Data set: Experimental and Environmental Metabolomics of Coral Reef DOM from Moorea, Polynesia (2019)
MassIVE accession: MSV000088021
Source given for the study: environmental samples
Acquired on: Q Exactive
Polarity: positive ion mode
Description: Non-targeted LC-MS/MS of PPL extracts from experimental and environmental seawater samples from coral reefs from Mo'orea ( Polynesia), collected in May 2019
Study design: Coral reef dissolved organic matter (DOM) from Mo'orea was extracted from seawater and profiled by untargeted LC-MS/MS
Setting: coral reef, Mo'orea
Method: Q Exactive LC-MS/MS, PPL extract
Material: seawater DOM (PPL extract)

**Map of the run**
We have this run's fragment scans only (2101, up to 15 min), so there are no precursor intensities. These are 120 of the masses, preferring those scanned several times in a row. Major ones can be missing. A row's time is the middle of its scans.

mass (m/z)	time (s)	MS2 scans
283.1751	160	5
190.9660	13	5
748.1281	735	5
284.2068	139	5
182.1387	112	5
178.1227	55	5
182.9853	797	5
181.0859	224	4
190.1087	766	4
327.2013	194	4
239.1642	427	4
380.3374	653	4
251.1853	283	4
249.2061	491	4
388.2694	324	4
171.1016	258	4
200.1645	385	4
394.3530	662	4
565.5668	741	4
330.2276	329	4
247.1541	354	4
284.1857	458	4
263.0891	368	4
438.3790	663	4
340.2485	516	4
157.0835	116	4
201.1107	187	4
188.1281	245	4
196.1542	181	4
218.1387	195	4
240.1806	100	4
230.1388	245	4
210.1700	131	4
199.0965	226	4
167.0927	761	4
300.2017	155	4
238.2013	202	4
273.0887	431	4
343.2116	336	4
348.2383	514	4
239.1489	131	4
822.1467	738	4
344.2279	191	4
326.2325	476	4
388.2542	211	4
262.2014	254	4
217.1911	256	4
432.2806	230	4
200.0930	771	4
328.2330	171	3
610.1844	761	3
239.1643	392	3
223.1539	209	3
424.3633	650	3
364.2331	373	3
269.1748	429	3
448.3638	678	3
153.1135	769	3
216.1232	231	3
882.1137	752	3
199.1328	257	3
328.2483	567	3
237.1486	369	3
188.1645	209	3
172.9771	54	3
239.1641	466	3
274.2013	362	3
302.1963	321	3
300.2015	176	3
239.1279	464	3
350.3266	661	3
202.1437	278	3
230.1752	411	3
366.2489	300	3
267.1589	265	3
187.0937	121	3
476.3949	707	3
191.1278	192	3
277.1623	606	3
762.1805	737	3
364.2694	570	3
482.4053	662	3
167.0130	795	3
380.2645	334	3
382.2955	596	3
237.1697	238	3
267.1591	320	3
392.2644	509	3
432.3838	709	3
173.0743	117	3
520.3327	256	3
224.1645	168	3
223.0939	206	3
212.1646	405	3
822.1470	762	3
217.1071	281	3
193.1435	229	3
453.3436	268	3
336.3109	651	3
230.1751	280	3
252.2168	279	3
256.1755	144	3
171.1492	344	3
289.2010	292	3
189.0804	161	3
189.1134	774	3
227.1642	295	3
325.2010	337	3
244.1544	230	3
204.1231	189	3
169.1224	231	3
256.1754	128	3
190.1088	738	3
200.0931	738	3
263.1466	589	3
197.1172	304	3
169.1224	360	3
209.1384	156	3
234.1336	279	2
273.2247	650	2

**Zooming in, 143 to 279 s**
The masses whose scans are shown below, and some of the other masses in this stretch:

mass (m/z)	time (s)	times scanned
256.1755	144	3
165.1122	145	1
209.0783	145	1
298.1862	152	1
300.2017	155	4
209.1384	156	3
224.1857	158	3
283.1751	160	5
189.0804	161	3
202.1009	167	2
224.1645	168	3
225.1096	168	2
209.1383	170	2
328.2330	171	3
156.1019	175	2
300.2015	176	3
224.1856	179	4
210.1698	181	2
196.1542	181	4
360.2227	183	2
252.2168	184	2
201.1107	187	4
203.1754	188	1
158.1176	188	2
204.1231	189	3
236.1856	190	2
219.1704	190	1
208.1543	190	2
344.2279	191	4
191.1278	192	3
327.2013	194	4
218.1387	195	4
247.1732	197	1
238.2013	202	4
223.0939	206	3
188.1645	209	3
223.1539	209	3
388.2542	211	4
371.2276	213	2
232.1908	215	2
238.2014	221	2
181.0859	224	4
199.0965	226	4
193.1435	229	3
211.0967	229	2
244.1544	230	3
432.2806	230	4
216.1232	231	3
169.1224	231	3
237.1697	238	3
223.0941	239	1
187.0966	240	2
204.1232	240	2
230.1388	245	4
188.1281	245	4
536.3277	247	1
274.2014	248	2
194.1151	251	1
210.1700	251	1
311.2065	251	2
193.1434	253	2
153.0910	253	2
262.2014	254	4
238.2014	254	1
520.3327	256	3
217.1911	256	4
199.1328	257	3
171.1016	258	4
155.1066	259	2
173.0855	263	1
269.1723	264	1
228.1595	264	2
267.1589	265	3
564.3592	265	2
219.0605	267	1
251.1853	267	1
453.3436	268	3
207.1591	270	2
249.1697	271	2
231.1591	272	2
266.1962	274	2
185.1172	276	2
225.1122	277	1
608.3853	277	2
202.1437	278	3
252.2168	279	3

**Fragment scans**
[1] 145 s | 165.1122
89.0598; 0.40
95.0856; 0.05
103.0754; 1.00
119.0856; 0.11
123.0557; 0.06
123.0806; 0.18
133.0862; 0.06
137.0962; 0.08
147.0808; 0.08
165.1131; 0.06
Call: [M+H]+ of C7H16O4; a weak lead is Triethylene glycol monomethyl ether, COCCOCCOCCO or something close to it. Confidence 0.51.
Possible structures for C7H16O4 [M+H]+ (probability):
0.10 Triethylene glycol monomethyl ether, COCCOCCOCCO
0.90 other
Annotated peaks:
89.0598: C4H9O2+ (C3H8O2 lost)
103.0754: C5H11O2+ (C2H6O2 lost)
133.0862: C6H13O3+ (CH4O lost)
165.1131: C7H17O4+ precursor

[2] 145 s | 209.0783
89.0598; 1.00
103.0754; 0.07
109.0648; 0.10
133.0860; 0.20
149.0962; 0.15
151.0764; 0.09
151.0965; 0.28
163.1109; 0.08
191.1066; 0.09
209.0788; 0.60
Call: C9H14NaO4+; most likely C9H14O4 as [M+Na]+. No structure assigned. Confidence 0.80.
Annotated peaks:
89.0598: C4H9O2+
103.0754: C5H11O2+
109.0648: C7H9O+
133.0860: C6H13O3+ (C3HNaO lost)
209.0788: C9H14NaO4+ precursor

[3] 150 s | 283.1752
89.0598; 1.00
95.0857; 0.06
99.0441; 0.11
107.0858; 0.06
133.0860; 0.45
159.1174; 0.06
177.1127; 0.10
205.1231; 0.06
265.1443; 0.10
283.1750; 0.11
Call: [M+H]+ of C12H26O7, probably Hexaethylene glycol, OCCOCCOCCOCCOCCOCCO. Confidence 0.82.
Possible structures for C12H26O7 [M+H]+ (probability):
0.82 Hexaethylene glycol, OCCOCCOCCOCCOCCOCCO
0.18 other
Annotated peaks:
89.0598: C4H9O2+ (*CCOCCO)
95.0857: C7H11+
99.0441: C5H7O2+
107.0858: C8H11+
133.0860: C6H13O3+ (*CCOCCOCCO)
177.1127: C8H17O4+ (*CCOCCOCCOCCO)
283.1750: C12H27O7+ precursor

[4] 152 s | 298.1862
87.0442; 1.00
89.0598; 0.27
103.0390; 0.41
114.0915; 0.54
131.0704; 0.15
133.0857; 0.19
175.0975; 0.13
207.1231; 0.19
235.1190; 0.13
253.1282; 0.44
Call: Composition C12H28NO7+; not identified further. A better scan would help confirm this. Confidence 0.94.
Annotated peaks:
87.0442: C4H7O2+
89.0598: C4H9O2+
103.0390: C4H7O3+
131.0704: C6H11O3+
133.0857: C6H13O3+
207.1231: C9H19O5+ (C3H9NO2 lost)
253.1282: C10H21O7+ (C2H7N lost)

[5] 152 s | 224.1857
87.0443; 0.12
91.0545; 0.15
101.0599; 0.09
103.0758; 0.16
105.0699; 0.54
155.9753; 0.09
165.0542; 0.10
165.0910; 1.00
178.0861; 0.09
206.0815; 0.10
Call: C10H26NO4+; most likely C10H22O4 as [M+NH4]+. No structure assigned.

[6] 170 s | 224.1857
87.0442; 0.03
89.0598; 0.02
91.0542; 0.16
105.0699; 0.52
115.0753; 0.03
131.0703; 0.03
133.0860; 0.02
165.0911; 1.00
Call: C10H26NO4+; most likely C10H22O4 as [M+NH4]+. No structure assigned.

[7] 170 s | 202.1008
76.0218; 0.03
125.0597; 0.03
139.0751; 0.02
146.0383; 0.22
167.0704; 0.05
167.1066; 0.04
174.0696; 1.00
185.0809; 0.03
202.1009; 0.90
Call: C8H16N3OS+; most likely C8H15N3OS as [M+H]+. No structure assigned. A better scan would help confirm this. Confidence 0.76.
Annotated peaks:
146.0383: C4H8N3OS+ (C4H8 lost)
174.0696: C6H12N3OS+ (C2H4 lost)
202.1009: C8H16N3OS+ precursor

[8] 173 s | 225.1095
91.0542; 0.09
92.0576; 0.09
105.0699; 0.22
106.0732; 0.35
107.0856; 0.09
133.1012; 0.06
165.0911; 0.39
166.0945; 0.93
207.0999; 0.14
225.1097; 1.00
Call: Composition C10H18NaO4+; not identified further. This ion alone may not settle the call.

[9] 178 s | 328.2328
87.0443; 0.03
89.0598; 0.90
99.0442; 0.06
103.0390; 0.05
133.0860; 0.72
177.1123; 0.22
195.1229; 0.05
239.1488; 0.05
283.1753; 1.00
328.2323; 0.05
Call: Tentatively CCOCCOCCOCCOCCOCCOCCO (C14H30O7, [M+NH4]+). Confidence 0.63. Class: Organooxygen compounds.
Possible structures for C14H30O7 [M+NH4]+ (probability):
0.63 CCOCCOCCOCCOCCOCCOCCO
0.37 other
Annotated peaks:
89.0598: C4H9O2+
99.0442: C5H7O2+
103.0390: C4H7O3+
133.0860: C6H13O3+
177.1123: C8H17O4+
195.1229: C8H19O5+
239.1488: C10H23O6+ (C4H11NO lost)
283.1753: C12H27O7+ (C2H7N lost)
328.2323: C14H34NO7+ precursor

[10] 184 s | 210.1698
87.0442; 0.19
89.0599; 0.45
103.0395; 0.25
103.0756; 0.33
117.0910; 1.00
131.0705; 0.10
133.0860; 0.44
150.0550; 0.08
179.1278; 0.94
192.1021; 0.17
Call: C9H24NO4+; most likely C9H20O4 as [M+NH4]+. No structure assigned. Confidence 0.90. Class: Organooxygen compounds. A better scan would help confirm this.
Possible structures for C9H20O4 [M+NH4]+ (probability):
0.11 1-[2-(2-hydroxypropoxy)propoxy]propan-2-ol, CC(O)COCC(C)OCC(C)O
0.08 3-[3-(3-hydroxypropoxy)propoxy]propan-1-ol, OCCCOCCCOCCCO
0.81 other
Annotated peaks:
87.0442: C4H7O2+
89.0599: C4H9O2+
103.0395: C4H7O3+
103.0756: C5H11O2+
117.0910: C6H13O2+
133.0860: C6H13O3+
179.1278: C8H19O4+ (CH5N lost)

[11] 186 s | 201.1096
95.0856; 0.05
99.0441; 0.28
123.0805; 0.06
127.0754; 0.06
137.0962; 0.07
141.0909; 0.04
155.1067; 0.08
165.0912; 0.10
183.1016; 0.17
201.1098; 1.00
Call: [M+Na]+ of C8H18O4; a weak lead is 2-[2-(2-Ethoxyethoxy)ethoxy]ethanol, CCOCCOCCOCCO or something close to it. Confidence 0.51. Class: Organooxygen compounds. This ion alone may not settle the call.
Annotated peaks:
95.0856: C7H11+
99.0441: C5H7O2+
123.0805: C8H11O+
127.0754: C7H11O2+
141.0909: C8H13O2+
201.1098: C8H18NaO4+ precursor

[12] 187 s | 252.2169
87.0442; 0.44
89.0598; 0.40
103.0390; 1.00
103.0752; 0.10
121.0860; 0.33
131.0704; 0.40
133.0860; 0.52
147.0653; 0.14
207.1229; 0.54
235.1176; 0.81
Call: Ion formula probably C12H30NO4+. This ion alone may not settle the call. Confidence 0.84.
Annotated peaks:
87.0442: C4H7O2+
89.0598: C4H9O2+
103.0390: C4H7O3+
103.0752: C5H11O2+
131.0704: C6H11O3+
133.0860: C6H13O3+

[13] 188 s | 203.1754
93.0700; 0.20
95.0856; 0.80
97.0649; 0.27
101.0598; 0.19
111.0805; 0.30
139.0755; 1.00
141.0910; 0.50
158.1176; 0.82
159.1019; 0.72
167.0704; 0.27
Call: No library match. No confident formula. Losses from the precursor: C2H7N to 158.1176. Small ions: 158.1176 C8H16NO2+, 101.0598 C5H9O2+, 95.0856 C7H11+.

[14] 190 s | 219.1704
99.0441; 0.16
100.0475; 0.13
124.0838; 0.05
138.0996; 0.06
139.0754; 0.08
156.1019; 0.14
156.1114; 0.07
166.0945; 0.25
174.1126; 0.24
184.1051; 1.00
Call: C10H23N2O3+; most likely C10H19NO3 as [M+NH4]+. No structure assigned. Some main peaks are unassigned, so the spectrum may be mixed.

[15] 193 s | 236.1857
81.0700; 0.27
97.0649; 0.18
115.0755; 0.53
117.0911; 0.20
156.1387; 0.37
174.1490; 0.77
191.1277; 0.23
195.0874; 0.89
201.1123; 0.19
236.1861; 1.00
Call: Composition C11H26NO4+; not identified further. A better scan would help confirm this. Confidence 0.97.
Annotated peaks:
81.0700: C6H9+
97.0649: C6H9O+
115.0755: C6H11O2+
117.0911: C6H13O2+
156.1387: C9H18NO+
174.1490: C9H20NO2+ (C2H6O2 lost)
191.1277: C9H19O4+ (C2H7N lost)
236.1861: C11H26NO4+ precursor

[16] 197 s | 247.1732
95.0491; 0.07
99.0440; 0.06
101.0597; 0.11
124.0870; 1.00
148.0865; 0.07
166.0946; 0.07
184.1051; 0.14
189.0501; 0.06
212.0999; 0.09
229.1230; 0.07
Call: Ion formula probably C12H24NO4+. The selected precursor is its M+1 isotope peak.

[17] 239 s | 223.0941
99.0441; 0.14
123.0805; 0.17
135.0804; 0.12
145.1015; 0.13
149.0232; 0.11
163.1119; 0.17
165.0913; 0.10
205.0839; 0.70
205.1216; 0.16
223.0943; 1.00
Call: Ion formula probably C10H16NaO4+. This ion alone may not settle the call. Confidence 0.71.
Annotated peaks:
99.0441: C5H7O2+
123.0805: C8H11O+
135.0804: C9H11O+
165.0913: C10H13O2+
205.0839: C10H14NaO3+ (H2O lost)
223.0943: C10H16NaO4+ precursor

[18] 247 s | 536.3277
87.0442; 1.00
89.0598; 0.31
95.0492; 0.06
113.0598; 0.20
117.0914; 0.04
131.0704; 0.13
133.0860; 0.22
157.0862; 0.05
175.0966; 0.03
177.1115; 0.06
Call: C22H50NO13+; most likely C22H46O13 as [M+NH4]+. No structure assigned. Confidence 0.84. Class: Organooxygen compounds.
Annotated peaks:
87.0442: C4H7O2+
89.0598: C4H9O2+
95.0492: C6H7O+
113.0598: C6H9O2+
117.0914: C6H13O2+
131.0704: C6H11O3+
133.0860: C6H13O3+
157.0862: C8H13O3+
177.1115: C8H17O4+

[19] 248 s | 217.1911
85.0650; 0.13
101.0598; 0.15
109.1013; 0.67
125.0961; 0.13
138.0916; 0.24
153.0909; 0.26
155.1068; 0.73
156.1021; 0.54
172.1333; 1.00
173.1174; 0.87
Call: The ion at 109.1013 would be the monomer if this is a proton-bound dimer. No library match. No confident formula. Losses from the precursor: C2H7N to 172.1333. Small ions: 172.1333 C9H18NO2+, 109.1013 C8H13+, 101.0598 C5H9O2+, 85.0650 C5H9O+.

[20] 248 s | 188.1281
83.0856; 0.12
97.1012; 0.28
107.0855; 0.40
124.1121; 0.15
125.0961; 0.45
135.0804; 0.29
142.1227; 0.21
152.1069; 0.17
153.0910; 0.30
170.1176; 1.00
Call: Tentatively 9-amino-9-oxononanoic acid, NC(=O)CCCCCCCC(=O)O (C9H17NO3, [M+H]+). Confidence 0.53. Class: Fatty Acyls.
Possible structures for C9H17NO3 [M+H]+ (probability):
0.53 9-amino-9-oxononanoic acid, NC(=O)CCCCCCCC(=O)O
0.07 8-amino-7-oxononanoic acid, CC(N)C(=O)CCCCCC(=O)O
0.05 8-amino-2-methyl-8-oxooctanoic acid, CC(CCCCCC(N)=O)C(=O)O
0.35 other
Annotated peaks:
83.0856: C6H11+
97.1012: C7H13+ (C2H5NO3 lost)
107.0855: C8H11+
124.1121: C8H14N+ (CH2O2 + H2O lost)
125.0961: C8H13O+ (CH5NO2 lost)
135.0804: C9H11O+ (2 H2O + NH3 lost)
142.1227: C8H16NO+ (CH2O2 lost)
152.1069: C9H14NO+ (2 H2O lost)
153.0910: C9H13O2+ (H2O + NH3 lost)
170.1176: C9H16NO2+ (H2O lost)

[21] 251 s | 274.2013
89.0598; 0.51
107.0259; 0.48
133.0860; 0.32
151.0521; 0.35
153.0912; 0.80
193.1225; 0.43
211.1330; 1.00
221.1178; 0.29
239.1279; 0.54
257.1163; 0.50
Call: C14H28NO4+; most likely C14H24O4 as [M+NH4]+. No structure assigned. Confidence 0.90.
Annotated peaks:
193.1225: C12H17O2+
211.1330: C12H19O3+

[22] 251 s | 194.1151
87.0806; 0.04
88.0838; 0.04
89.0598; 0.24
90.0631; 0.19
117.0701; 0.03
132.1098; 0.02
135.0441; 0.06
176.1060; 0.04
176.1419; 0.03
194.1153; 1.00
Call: Composition C9H17NNaO2+; not identified further. This ion alone may not settle the call.

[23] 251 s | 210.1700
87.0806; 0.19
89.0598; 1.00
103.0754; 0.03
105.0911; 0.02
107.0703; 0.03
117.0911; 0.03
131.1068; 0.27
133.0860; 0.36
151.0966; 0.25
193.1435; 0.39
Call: Tentatively 2-[2-(2-Propoxyethoxy)ethoxy]ethanol, CCCOCCOCCOCCO (C9H20O4, [M+NH4]+). Confidence 0.69. Class: Organooxygen compounds.
Possible structures for C9H20O4 [M+NH4]+ (probability):
0.69 2-[2-(2-Propoxyethoxy)ethoxy]ethanol, CCCOCCOCCOCCO
0.31 other
Annotated peaks:
87.0806: C5H11O+
89.0598: C4H9O2+
131.1068: C7H15O2+
133.0860: C6H13O3+
151.0966: C6H15O4+ (C3H9N lost)
193.1435: C9H21O4+ (NH3 lost)

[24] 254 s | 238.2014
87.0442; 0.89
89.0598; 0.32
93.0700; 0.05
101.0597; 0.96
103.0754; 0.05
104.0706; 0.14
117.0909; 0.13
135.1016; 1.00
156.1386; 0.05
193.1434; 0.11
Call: Ion formula probably C11H28NO4+. The call may need more than this one scan. Confidence 0.66.
Annotated peaks:
87.0442: C4H7O2+
89.0598: C4H9O2+
93.0700: C7H9+
101.0597: C5H9O2+
103.0754: C5H11O2+
117.0909: C6H13O2+
135.1016: C6H15O3+
156.1386: C9H18NO+
193.1434: C9H21O4+ (C2H7N lost)

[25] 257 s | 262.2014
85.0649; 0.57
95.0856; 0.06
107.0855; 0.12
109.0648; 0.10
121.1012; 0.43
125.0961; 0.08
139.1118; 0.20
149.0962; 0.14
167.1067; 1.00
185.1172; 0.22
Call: C13H28NO4+; most likely C13H24O4 as [M+NH4]+. No structure assigned. Confidence 0.79.
Annotated peaks:
85.0649: C5H9O+
95.0856: C7H11+
107.0855: C8H11+
109.0648: C7H9O+
125.0961: C8H13O+
139.1118: C9H15O+
149.0962: C10H13O+
167.1067: C10H15O2+
185.1172: C10H17O3+

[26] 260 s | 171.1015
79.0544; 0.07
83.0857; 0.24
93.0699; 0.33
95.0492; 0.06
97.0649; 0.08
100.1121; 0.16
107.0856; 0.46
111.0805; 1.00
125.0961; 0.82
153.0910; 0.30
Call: C9H15O3+; most likely C9H14O3 as [M+H]+. No structure assigned. Confidence 0.89. Class: Lactones.
Annotated peaks:
79.0544: C6H7+ (C3H8O3 lost)
83.0857: C6H11+ (C3H4O3 lost)
93.0699: C7H9+ (C2H6O3 lost)
95.0492: C6H7O+ (C3H8O2 lost)
97.0649: C6H9O+ (C3H6O2 lost)
107.0856: C8H11+ (CH2O2 + H2O lost)
111.0805: C7H11O+ (C2H4O2 lost)
125.0961: C8H13O+ (CH2O2 lost)
153.0910: C9H13O2+ (H2O lost)

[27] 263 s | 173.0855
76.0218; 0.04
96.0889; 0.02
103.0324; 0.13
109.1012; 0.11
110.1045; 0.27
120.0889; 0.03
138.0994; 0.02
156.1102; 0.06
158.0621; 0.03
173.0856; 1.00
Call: Ion formula probably C6H13N4S+.

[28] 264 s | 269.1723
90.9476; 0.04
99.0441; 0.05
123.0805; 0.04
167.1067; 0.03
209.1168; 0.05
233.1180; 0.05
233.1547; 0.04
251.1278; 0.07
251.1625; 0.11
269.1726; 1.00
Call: Ion formula probably C13H26NaO4+. The call may need more than this one scan. Confidence 0.71.
Annotated peaks:
99.0441: C5H7O2+
123.0805: C8H11O+
167.1067: C10H15O2+
251.1625: C13H24NaO3+ (H2O lost)
269.1726: C13H26NaO4+ precursor

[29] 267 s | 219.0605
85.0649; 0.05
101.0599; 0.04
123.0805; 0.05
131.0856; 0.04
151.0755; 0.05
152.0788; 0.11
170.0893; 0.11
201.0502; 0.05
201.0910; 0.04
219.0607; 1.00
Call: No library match. No confident formula. Losses from the precursor: H2O to 201.0502. Small ions: 131.0856 C10H11+.

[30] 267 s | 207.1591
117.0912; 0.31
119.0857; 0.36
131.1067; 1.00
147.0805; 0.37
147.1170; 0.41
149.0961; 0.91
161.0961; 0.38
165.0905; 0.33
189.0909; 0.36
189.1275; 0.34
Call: C10H23O4+; most likely C10H22O4 as [M+H]+. No structure assigned.

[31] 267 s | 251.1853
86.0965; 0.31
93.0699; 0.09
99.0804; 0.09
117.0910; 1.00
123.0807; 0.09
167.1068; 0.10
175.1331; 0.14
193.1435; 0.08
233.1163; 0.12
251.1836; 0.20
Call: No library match. No confident formula. Small ions: 117.0910 C6H13O2+, 86.0965 C5H12N+. Commonly read as 86.0965 (leucine or isoleucine immonium), though other structures fit.

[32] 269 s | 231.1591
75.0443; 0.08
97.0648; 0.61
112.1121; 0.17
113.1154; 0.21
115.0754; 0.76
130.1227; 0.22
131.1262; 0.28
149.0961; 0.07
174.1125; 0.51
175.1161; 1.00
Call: Composition C12H23O4+; not identified further. A better scan would help confirm this. Some main peaks are unassigned, so the spectrum may be mixed.

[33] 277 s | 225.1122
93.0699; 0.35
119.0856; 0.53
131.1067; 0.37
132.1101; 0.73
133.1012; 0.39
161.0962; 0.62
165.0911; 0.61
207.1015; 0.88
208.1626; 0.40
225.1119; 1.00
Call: C12H17O4+; most likely C12H16O4 as [M+H]+. No structure assigned. Confidence 0.78.
Annotated peaks:
93.0699: C7H9+
119.0856: C9H11+
133.1012: C10H13+ (C2H4O4 lost)
161.0962: C11H13O+ (CH2O2 + H2O lost)
165.0911: C10H13O2+ (C2H4O2 lost)
207.1015: C12H15O3+ (H2O lost)
225.1119: C12H17O4+ precursor

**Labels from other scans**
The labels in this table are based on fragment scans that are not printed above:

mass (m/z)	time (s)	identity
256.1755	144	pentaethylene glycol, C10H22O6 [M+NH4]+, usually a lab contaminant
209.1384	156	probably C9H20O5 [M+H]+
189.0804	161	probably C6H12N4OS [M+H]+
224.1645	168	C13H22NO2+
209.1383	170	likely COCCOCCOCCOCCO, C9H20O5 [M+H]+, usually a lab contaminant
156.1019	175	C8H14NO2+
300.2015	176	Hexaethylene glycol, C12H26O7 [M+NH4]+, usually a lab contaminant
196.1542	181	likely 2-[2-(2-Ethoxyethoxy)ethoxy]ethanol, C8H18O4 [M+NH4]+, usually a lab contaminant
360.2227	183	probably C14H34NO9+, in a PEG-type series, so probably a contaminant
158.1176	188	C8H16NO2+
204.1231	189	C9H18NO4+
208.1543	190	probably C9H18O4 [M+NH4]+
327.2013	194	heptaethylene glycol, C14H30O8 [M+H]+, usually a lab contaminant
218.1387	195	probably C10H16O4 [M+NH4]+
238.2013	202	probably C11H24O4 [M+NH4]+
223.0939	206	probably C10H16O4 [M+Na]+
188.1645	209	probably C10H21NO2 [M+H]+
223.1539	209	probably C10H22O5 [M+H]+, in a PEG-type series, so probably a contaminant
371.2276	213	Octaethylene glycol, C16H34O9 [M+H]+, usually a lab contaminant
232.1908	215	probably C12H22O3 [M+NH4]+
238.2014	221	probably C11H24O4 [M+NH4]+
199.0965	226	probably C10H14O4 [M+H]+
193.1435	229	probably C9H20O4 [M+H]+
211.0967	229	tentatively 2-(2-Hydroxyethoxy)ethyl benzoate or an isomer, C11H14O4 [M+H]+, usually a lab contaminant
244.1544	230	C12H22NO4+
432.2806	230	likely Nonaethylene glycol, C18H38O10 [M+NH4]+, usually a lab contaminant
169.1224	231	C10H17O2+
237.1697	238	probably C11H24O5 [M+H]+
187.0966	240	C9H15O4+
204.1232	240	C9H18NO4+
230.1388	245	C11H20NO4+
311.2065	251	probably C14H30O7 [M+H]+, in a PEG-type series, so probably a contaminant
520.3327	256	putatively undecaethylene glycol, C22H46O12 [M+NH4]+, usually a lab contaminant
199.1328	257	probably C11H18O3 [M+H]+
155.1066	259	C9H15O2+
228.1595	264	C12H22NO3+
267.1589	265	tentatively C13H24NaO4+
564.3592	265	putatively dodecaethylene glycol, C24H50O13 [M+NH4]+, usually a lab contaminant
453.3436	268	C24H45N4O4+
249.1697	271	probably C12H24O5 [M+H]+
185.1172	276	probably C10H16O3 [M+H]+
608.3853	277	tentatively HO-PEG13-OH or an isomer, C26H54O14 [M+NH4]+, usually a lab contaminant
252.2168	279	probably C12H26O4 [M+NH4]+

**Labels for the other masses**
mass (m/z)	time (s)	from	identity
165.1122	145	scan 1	tentatively Triethylene glycol monomethyl ether or an isomer, C7H16O4 [M+H]+, usually a lab contaminant
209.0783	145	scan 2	probably C9H14O4 [M+Na]+
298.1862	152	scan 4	probably C12H28NO7+
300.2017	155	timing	probably [M+NH4]+ of the molecule that gives 283.1751 (likely Hexaethylene glycol), usually a lab contaminant
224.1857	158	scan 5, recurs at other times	probably C10H22O4 [M+NH4]+ (perhaps background, or a peak's tail)
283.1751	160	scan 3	likely Hexaethylene glycol, C12H26O7 [M+H]+, usually a lab contaminant
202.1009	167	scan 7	probably C8H15N3OS [M+H]+
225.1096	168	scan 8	probably C10H18NaO4+
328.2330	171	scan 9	tentatively CCOCCOCCOCCOCCOCCOCCO, C14H30O7 [M+NH4]+, usually a lab contaminant
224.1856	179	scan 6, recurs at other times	probably C10H22O4 [M+NH4]+ (perhaps background, or a peak's tail)
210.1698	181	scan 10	probably C9H20O4 [M+NH4]+
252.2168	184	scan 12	tentatively C12H30NO4+
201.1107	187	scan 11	tentatively 2-[2-(2-Ethoxyethoxy)ethoxy]ethanol or an isomer, C8H18O4 [M+Na]+, usually a lab contaminant
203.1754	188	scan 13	unassigned
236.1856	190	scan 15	probably C11H26NO4+
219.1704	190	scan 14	probably C10H19NO3 [M+NH4]+ (the spectrum may be mixed)
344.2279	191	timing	probably [M+NH4]+ of the molecule that gives 327.2013 (heptaethylene glycol), usually a lab contaminant
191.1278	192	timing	probably [M+H]+ of the molecule that gives 208.1543 (C9H18O4)
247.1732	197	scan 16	perhaps an isotope peak of C12H24NO4+
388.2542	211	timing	probably [M+NH4]+ of the molecule that gives 371.2276 (Octaethylene glycol), usually a lab contaminant
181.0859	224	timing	probably [M+H-H2O]+ of the molecule that gives 199.0965 (C10H14O4)
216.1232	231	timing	probably [M+NH4]+ of the molecule that gives 199.0965 (C10H14O4)
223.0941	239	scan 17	tentatively C10H16NaO4+
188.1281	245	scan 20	tentatively 9-amino-9-oxononanoic acid, C9H17NO3 [M+H]+
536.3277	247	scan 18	probably C22H46O13 [M+NH4]+, in a PEG-type series, so probably a contaminant
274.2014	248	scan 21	probably C14H24O4 [M+NH4]+
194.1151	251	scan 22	probably C9H17NNaO2+
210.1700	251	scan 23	tentatively 2-[2-(2-Propoxyethoxy)ethoxy]ethanol, C9H20O4 [M+NH4]+, usually a lab contaminant
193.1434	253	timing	probably [M+H]+ of the molecule that gives 210.1700 (tentatively 2-[2-(2-Propoxyethoxy)ethoxy]ethanol), usually a lab contaminant
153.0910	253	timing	probably [M+H-H2O]+ of the molecule that gives 171.1016 (C9H14O3)
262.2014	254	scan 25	probably C13H24O4 [M+NH4]+
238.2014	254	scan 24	tentatively C11H28NO4+
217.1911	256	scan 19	unassigned
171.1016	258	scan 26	probably C9H14O3 [M+H]+
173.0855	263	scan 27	tentatively C6H13N4S+
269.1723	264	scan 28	tentatively C13H26NaO4+
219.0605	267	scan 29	unassigned
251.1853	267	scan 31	unassigned
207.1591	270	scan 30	probably C10H22O4 [M+H]+
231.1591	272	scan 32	probably C12H23O4+ (the spectrum may be mixed)
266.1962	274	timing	probably [M+NH4]+ of the molecule that gives 249.1697 (C12H24O5)
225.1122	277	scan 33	probably C12H16O4 [M+H]+
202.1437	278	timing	probably [M+NH4]+ of the molecule that gives 185.1172 (C10H16O3)

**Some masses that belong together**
- At 160 s, 2 masses probably come from one molecule, likely Hexaethylene glycol (C12H26O7), usually a lab contaminant: 283.1751 [M+H]+ and 300.2017 [M+NH4]+.
- At 190 s, 2 masses probably come from one molecule, C9H18O4: 208.1543 [M+NH4]+ and 191.1278 [M+H]+.
- At 194 s, 2 masses probably come from one molecule, heptaethylene glycol (C14H30O8), usually a lab contaminant: 327.2013 [M+H]+ and 344.2279 [M+NH4]+.
- At 213 s, 2 masses probably come from one molecule, Octaethylene glycol (C16H34O9), usually a lab contaminant: 371.2276 [M+H]+ and 388.2542 [M+NH4]+.
- At 226 s, 3 masses probably come from one molecule, C10H14O4: 199.0965 [M+H]+, 216.1232 [M+NH4]+ and 181.0859 [M+H-H2O]+.
- At 251 s, 2 masses probably come from one molecule, tentatively 2-[2-(2-Propoxyethoxy)ethoxy]ethanol (C9H20O4), usually a lab contaminant: 210.1700 [M+NH4]+ and 193.1434 [M+H]+.
- At 258 s, 2 masses probably come from one molecule, C9H14O3: 171.1016 [M+H]+ and 153.0910 [M+H-H2O]+.
- At 271 s, 2 masses probably come from one molecule, C12H24O5: 249.1697 [M+H]+ and 266.1962 [M+NH4]+.
- At 276 s, 2 masses probably come from one molecule, C10H16O3: 185.1172 [M+H]+ and 202.1437 [M+NH4]+.